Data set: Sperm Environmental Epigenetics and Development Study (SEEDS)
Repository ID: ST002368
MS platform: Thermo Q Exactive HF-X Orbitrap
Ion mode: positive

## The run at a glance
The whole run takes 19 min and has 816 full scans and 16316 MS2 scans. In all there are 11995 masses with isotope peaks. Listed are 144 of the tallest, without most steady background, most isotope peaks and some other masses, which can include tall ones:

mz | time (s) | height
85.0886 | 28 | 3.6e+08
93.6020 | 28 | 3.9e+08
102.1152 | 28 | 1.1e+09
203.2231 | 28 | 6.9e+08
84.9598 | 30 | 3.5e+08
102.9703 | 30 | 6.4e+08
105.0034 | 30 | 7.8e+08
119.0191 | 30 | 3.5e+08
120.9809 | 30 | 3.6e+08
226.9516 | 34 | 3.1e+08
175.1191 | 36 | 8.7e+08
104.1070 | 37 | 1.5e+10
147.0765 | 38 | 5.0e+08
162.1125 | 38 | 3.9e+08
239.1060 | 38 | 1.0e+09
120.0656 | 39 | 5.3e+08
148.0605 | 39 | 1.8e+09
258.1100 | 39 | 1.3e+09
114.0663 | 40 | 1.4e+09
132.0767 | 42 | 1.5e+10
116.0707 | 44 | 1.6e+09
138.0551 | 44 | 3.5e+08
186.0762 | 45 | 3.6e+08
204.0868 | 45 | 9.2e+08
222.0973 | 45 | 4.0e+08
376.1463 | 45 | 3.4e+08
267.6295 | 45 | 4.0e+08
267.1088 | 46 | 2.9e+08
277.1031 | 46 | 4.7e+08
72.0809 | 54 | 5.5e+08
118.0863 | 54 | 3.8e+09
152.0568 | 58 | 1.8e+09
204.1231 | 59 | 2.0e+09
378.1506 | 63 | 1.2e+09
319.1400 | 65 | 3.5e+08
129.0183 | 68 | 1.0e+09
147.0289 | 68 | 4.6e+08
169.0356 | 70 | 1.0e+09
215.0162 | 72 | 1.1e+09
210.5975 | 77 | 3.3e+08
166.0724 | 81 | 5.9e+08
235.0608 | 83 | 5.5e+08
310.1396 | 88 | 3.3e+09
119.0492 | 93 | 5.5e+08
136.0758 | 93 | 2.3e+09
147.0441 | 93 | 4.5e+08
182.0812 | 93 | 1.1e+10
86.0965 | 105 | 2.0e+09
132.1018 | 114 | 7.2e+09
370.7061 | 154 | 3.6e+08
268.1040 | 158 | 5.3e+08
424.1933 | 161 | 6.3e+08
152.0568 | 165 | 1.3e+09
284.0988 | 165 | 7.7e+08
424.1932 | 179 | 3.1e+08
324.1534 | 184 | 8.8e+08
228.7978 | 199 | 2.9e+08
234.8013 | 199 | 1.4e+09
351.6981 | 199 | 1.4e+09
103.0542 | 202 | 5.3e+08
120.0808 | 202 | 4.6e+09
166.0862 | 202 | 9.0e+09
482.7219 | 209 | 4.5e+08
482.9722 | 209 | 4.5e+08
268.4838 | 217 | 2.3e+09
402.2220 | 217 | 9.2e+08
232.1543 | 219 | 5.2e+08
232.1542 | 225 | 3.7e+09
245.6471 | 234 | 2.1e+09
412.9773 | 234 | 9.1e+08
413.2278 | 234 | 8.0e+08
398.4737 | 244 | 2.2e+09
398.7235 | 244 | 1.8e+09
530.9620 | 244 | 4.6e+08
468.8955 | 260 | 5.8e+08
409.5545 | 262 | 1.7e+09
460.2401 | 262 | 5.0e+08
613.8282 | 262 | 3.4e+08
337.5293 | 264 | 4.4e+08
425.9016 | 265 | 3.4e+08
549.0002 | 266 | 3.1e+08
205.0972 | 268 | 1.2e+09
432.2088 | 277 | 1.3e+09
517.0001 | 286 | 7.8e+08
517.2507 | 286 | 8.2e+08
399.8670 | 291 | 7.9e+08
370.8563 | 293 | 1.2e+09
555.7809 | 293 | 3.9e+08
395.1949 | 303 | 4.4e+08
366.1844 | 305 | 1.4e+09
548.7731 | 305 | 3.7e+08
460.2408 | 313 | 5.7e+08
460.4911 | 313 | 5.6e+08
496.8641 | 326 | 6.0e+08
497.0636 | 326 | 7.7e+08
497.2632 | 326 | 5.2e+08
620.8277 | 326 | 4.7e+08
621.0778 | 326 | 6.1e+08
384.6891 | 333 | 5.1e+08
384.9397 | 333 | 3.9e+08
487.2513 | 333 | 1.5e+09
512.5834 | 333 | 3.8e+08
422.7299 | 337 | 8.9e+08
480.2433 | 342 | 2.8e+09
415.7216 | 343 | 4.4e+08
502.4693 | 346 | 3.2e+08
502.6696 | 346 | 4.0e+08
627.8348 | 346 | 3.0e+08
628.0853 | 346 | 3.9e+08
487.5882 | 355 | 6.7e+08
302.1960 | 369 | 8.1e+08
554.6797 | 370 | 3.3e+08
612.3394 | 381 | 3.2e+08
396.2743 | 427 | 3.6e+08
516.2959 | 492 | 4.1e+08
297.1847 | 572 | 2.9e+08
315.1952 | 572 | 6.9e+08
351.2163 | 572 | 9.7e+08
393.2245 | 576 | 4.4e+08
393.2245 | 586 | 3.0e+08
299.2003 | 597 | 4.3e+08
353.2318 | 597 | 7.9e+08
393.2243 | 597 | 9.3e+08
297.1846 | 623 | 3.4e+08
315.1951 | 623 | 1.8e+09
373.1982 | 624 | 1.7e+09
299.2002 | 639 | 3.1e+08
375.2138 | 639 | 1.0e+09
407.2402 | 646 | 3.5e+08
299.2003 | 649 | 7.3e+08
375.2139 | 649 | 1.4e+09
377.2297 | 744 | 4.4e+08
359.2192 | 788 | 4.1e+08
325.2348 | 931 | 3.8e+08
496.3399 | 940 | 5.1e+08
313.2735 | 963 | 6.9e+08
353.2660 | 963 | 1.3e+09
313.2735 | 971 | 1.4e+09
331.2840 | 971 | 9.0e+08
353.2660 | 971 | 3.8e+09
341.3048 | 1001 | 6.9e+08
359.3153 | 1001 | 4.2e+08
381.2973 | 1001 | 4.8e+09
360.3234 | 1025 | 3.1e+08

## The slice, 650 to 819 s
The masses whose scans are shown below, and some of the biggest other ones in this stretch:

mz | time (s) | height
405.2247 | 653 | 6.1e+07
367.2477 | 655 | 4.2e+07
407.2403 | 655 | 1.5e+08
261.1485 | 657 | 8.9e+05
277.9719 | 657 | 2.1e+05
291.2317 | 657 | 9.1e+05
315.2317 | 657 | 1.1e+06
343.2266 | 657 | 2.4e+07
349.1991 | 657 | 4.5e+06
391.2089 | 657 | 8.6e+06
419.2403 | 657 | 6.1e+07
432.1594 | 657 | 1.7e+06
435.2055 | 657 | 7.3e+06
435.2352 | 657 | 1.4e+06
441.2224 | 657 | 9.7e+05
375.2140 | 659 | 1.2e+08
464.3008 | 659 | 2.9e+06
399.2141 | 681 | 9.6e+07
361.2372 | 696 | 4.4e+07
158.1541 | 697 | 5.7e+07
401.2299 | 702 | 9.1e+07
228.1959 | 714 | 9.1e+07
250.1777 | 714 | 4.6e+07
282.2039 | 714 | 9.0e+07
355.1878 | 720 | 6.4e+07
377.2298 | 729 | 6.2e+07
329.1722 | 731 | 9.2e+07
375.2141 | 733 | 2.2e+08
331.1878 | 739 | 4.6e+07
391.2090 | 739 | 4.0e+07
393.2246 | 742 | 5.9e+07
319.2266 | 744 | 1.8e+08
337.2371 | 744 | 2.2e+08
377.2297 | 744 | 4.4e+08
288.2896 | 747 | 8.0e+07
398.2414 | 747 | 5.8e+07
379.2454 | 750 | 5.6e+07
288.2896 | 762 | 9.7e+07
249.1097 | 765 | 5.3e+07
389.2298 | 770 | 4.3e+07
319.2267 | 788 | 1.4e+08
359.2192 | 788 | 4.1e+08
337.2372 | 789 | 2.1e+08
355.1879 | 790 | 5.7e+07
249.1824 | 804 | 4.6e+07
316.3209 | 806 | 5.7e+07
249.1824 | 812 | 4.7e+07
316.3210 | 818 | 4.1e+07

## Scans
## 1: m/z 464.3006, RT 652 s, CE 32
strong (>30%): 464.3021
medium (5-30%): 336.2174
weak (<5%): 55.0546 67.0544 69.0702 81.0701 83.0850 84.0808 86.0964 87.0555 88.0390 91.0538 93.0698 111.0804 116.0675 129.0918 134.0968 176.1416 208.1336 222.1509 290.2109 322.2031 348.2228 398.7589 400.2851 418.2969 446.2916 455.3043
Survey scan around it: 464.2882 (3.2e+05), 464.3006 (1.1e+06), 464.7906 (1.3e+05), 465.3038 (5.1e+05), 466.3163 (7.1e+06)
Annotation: Composition C26H42NO6+; not identified further.
Fragment ions: 55.0546 C4H7+; 67.0544 C5H7+; 69.0702 C5H9+; 81.0701 C6H9+; 83.0850 C6H11+; 84.0808 C5H10N+; 86.0964 C5H12N+; 88.0390 C3H6NO2+; 91.0538 C7H7+; 93.0698 C7H9+; 111.0804 C7H11O+; 129.0918 C7H13O2+; 134.0968 C9H12N+; 208.1336 C12H18NO2+; 290.2109 C18H28NO2+; 336.2174 C19H30NO4+; 400.2851 C25H38NO3+; 418.2969 C25H40NO4+; 446.2916 C26H40NO5+; 464.3021 C26H42NO6+ (precursor)

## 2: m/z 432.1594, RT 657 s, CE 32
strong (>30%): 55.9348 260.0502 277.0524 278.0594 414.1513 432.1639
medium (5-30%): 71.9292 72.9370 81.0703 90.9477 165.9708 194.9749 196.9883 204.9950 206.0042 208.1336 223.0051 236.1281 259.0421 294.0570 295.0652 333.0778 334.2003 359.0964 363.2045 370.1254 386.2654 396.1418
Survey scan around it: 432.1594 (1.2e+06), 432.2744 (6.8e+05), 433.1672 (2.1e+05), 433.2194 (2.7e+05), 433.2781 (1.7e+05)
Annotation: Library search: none. Formula: undetermined. Low-mass fragments fit 81.0703 C6H9+.

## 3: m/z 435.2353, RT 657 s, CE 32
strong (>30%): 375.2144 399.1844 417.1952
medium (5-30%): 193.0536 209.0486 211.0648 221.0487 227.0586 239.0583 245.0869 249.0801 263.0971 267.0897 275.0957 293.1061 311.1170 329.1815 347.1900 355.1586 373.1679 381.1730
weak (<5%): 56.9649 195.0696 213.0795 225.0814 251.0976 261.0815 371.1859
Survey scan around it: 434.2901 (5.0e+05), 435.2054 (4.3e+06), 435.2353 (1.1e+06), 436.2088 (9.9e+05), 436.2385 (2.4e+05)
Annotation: Best ion formula, uncertain: C22H36NaO7+. Another ion of the same compound would help confirm this. The spectrum may be mixed.

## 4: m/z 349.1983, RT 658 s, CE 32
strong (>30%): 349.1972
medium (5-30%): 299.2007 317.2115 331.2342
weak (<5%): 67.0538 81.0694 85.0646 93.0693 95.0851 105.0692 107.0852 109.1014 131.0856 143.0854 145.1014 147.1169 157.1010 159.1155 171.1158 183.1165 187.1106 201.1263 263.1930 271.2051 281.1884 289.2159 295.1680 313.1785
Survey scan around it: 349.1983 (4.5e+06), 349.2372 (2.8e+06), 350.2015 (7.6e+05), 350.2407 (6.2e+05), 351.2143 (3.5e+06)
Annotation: C18H30NaO5+; most likely C18H30O5 as [M+Na]+. No structure assigned. A better scan would help confirm this.
Fragment ions: 67.0538 C5H7+; 81.0694 C6H9+; 85.0646 C5H9O+; 93.0693 C7H9+; 95.0851 C7H11+; 105.0692 C8H9+; 107.0852 C8H11+; 109.1014 C8H13+; 131.0856 C10H11+; 143.0854 C11H11+; 145.1014 C11H13+; 147.1169 C11H15+; 157.1010 C12H13+; 183.1165 C14H15+; 349.1972 C18H30NaO5+ (precursor)

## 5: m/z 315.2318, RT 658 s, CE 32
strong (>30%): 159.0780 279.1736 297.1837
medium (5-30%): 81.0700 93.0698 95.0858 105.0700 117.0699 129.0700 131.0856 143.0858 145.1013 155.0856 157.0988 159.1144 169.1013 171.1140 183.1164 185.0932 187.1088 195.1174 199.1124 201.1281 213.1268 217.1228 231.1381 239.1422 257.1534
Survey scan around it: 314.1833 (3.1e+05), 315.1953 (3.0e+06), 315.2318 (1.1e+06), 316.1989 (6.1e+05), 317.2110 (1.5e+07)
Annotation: Composition C21H31O2+; not identified further. The spectrum may be mixed.
Fragment ions: 81.0700 C6H9+; 93.0698 C7H9+; 95.0858 C7H11+; 105.0700 C8H9+; 117.0699 C9H9+; 129.0700 C10H9+; 131.0856 C10H11+; 143.0858 C11H11+; 145.1013 C11H13+; 155.0856 C12H11+; 169.1013 C13H13+; 183.1164 C14H15+; 199.1124 C14H15O+; 201.1281 C14H17O+; 213.1268 C15H17O+; 217.1228 C14H17O2+; 231.1381 C15H19O2+; 257.1534 C17H21O2+

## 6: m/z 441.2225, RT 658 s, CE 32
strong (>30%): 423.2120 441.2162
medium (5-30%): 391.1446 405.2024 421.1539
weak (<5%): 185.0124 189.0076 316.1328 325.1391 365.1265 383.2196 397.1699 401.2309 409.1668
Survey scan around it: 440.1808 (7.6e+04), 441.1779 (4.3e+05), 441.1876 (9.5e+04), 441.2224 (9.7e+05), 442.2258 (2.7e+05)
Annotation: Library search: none. Formula: undetermined. Neutral losses: H2O to 423.2120, 2 H2O to 405.2024.

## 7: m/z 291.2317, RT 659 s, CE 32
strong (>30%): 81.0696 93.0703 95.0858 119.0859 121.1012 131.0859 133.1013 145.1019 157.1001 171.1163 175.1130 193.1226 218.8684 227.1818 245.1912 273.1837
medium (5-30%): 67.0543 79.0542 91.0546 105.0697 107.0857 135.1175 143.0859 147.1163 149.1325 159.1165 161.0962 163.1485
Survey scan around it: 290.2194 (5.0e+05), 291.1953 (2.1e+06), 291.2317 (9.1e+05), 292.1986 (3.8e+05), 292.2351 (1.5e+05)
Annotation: Composition C19H31O2+; not identified further. The spectrum may be mixed.
Chance of each structure for C19H30O2 [M+H]+: androst-5-en-3beta,17beta-diol, CC12CCC(O)CC1=CCC1C2CCC2(C)C(O)CCC12, p=10%; Dihydrotestosterone, CC12CCC3C(CCC4CC(=O)CCC43C)C1CCC2O, p=7%; 4-Androstenediol, CC12CCC(O)C=C1CCC1C2CCC2(C)C(O)CCC12, p=5%; 1 androstenediol, CC12C=CC(O)CC1CCC1C2CCC2(C)C(O)CCC12, p=4%; none of these, p=74%
Fragment ions: 67.0543 C5H7+; 79.0542 C6H7+; 81.0696 C6H9+; 91.0546 C7H7+; 93.0703 C7H9+; 95.0858 C7H11+; 105.0697 C8H9+; 107.0857 C8H11+; 119.0859 C9H11+; 121.1012 C9H13+; 131.0859 C10H11+; 133.1013 C10H13+; 135.1175 C10H15+; 143.0859 C11H11+; 145.1019 C11H13+; 147.1163 C11H15+; 149.1325 C11H17+; 159.1165 C12H15+; 161.0962 C11H13O+; 163.1485 C12H19+; 193.1226 C12H17O2+

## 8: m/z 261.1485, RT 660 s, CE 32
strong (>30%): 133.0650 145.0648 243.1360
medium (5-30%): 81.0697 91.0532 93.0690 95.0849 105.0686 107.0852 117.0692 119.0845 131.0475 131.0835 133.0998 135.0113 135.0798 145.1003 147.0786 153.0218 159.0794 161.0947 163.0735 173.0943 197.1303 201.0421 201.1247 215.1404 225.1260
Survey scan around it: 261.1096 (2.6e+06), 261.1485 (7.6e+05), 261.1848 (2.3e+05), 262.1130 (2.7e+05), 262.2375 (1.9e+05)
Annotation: Composition C16H21O3+; not identified further. A better scan would help confirm this. The spectrum may be mixed.

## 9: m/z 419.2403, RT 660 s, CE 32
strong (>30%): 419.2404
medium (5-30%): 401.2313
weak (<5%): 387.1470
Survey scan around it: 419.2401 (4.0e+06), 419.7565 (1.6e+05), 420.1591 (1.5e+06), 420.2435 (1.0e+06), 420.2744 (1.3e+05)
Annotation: Best ion formula, uncertain: C22H36NaO6+.
Fragment ions: 401.2313 C22H34NaO5+; 419.2404 C22H36NaO6+ (precursor)

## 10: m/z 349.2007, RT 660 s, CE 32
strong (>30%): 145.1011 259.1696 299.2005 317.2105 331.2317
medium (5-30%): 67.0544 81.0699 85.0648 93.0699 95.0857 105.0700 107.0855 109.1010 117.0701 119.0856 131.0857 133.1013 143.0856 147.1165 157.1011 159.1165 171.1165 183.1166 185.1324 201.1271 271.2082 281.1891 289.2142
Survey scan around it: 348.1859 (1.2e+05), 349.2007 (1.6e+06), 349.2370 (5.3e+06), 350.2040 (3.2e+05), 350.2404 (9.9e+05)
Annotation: Composition C20H29O5+; not identified further. The spectrum may be mixed.
Fragment ions: 67.0544 C5H7+; 81.0699 C6H9+; 85.0648 C5H9O+; 93.0699 C7H9+; 95.0857 C7H11+; 105.0700 C8H9+; 107.0855 C8H11+; 109.1010 C8H13+; 117.0701 C9H9+; 119.0856 C9H11+; 131.0857 C10H11+; 133.1013 C10H13+; 143.0856 C11H11+; 145.1011 C11H13+; 147.1165 C11H15+; 157.1011 C12H13+; 159.1165 C12H15+; 171.1165 C13H15+; 183.1166 C14H15+; 185.1324 C14H17+; 201.1271 C14H17O+; 259.1696 C17H23O2+

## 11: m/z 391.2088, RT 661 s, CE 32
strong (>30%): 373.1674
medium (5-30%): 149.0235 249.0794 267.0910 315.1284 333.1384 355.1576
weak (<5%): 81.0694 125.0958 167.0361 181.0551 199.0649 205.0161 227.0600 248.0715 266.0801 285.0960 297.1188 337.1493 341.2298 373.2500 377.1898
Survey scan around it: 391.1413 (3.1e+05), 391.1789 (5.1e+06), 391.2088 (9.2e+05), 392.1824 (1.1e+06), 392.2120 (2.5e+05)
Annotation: Best ion formula, uncertain: C20H32NaO6+. A better scan would help confirm this. The spectrum may be mixed.

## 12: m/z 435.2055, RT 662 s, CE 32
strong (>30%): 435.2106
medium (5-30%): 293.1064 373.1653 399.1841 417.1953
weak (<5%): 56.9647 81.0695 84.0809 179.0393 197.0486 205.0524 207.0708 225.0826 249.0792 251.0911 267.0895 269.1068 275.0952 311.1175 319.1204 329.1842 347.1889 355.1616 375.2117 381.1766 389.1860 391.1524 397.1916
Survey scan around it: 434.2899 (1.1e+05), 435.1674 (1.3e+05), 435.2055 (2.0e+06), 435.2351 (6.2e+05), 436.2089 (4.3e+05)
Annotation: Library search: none. Formula: undetermined. Neutral losses: H2O to 417.1953, 2 H2O to 399.1841. Low-mass fragments fit 81.0695 C6H9+.

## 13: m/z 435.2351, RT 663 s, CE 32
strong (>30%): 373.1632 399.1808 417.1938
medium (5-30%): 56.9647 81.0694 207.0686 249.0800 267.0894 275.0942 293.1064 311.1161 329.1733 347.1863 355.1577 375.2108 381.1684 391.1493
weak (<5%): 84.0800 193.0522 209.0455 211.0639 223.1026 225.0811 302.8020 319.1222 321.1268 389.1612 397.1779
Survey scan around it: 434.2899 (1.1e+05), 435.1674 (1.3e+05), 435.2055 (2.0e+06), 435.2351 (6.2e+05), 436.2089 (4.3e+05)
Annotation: Composition C22H36NaO7+; not identified further. Another ion of the same compound would help confirm this. The spectrum may be mixed.

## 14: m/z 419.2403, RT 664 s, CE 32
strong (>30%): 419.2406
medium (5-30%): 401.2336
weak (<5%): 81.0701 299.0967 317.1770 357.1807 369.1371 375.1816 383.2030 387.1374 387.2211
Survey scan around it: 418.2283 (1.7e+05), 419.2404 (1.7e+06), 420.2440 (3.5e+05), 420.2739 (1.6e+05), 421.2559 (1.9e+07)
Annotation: Composition C22H36NaO6+; not identified further. A better scan would help confirm this.

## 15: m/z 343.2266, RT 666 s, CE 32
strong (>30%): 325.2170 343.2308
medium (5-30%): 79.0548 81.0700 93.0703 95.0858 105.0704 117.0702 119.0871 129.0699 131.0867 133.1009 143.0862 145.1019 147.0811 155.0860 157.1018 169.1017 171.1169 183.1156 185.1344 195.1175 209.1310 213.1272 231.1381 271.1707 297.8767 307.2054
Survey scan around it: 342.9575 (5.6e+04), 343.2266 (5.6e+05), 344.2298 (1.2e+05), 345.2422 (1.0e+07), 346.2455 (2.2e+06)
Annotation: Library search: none. Formula: undetermined. Neutral losses: H2O to 325.2170, 2 H2O to 307.2054. Low-mass fragments fit 171.1169 C13H15+, 169.1017 C13H13+, 157.1018 C12H13+, 155.0860 C12H11+, 145.1019 C11H13+, 143.0862 C11H11+, 133.1009 C10H13+, 129.0699 C10H9+, 117.0702 C9H9+, 105.0704 C8H9+, 95.0858 C7H11+, 93.0703 C7H9+, 81.0700 C6H9+, 79.0548 C6H7+.

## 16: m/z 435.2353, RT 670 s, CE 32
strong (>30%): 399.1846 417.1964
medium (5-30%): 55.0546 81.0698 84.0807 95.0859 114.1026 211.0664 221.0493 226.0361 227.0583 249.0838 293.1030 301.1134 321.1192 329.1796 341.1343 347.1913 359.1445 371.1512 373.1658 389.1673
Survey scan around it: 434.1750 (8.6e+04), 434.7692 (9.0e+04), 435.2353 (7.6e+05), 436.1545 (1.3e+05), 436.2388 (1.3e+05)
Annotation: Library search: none. Formula: undetermined. Low-mass fragments fit 114.1026 C5H12N3+, 95.0859 C7H11+, 84.0807 C5H10N+, 81.0698 C6H9+, 55.0546 C4H7+.

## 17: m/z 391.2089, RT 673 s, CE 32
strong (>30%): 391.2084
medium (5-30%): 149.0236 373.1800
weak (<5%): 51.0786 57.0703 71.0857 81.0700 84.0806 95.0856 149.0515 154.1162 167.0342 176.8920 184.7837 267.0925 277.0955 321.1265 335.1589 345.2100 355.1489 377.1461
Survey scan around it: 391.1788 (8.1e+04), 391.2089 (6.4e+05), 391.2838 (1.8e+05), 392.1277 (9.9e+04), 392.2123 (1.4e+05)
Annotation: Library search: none. Formula: undetermined. Low-mass fragments fit 95.0856 C7H11+, 84.0806 C5H10N+, 81.0700 C6H9+, 71.0857 C5H11+, 57.0703 C4H9+.

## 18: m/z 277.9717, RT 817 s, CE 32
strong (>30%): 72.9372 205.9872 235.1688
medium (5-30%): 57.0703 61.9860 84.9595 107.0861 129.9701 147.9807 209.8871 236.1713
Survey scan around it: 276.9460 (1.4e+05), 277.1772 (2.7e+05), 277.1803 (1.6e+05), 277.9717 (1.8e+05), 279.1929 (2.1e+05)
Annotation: Likely inorganic or metal-containing ion. A better scan would help confirm this.

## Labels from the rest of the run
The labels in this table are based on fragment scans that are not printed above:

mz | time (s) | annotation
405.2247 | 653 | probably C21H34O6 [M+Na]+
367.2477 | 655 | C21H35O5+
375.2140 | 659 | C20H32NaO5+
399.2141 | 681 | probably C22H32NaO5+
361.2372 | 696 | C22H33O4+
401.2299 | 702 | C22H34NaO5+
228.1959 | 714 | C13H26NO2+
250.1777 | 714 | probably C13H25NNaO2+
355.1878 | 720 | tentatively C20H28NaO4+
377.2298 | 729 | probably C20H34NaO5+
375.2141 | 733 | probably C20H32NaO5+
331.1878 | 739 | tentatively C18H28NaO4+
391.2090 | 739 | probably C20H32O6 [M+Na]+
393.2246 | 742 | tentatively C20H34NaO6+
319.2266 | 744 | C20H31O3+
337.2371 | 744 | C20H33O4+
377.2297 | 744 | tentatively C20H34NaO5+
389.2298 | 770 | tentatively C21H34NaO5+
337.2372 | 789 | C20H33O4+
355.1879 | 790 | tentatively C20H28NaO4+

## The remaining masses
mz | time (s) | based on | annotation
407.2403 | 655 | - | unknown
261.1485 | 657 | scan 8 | probably C16H21O3+ (the spectrum may be mixed)
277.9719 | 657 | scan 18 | probably an inorganic or metal-containing ion
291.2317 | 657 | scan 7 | C19H31O2+ (the spectrum may be mixed)
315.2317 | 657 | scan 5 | C21H31O2+ (the spectrum may be mixed)
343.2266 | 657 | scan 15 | unknown
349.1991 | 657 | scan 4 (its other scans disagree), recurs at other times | probably C18H30O5 [M+Na]+ (perhaps background, or a peak's tail)
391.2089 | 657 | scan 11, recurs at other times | tentatively C20H32NaO6+ (the spectrum may be mixed) (perhaps background, or a peak's tail)
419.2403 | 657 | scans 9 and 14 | tentatively C22H36NaO6+
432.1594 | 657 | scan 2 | unknown
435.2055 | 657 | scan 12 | unknown
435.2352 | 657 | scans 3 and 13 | tentatively C22H36NaO7+ (the spectrum may be mixed)
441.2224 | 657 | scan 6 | unknown
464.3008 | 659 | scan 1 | C26H42NO6+
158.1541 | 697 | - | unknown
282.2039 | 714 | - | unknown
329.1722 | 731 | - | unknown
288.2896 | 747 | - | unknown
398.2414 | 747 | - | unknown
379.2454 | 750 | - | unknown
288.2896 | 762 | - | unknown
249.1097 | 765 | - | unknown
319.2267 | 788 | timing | probably [M+H-H2O]+ of the molecule that gives 337.2372 (C20H32O4)
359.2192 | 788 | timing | probably [M+Na]+ of the molecule that gives 337.2372 (C20H32O4)
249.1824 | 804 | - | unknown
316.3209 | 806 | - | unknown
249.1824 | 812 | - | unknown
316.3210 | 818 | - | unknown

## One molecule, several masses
- At 789 s, 3 masses probably come from one molecule, C20H32O4: 337.2372 [M+H]+, 359.2192 [M+Na]+ and 319.2267 [M+H-H2O]+.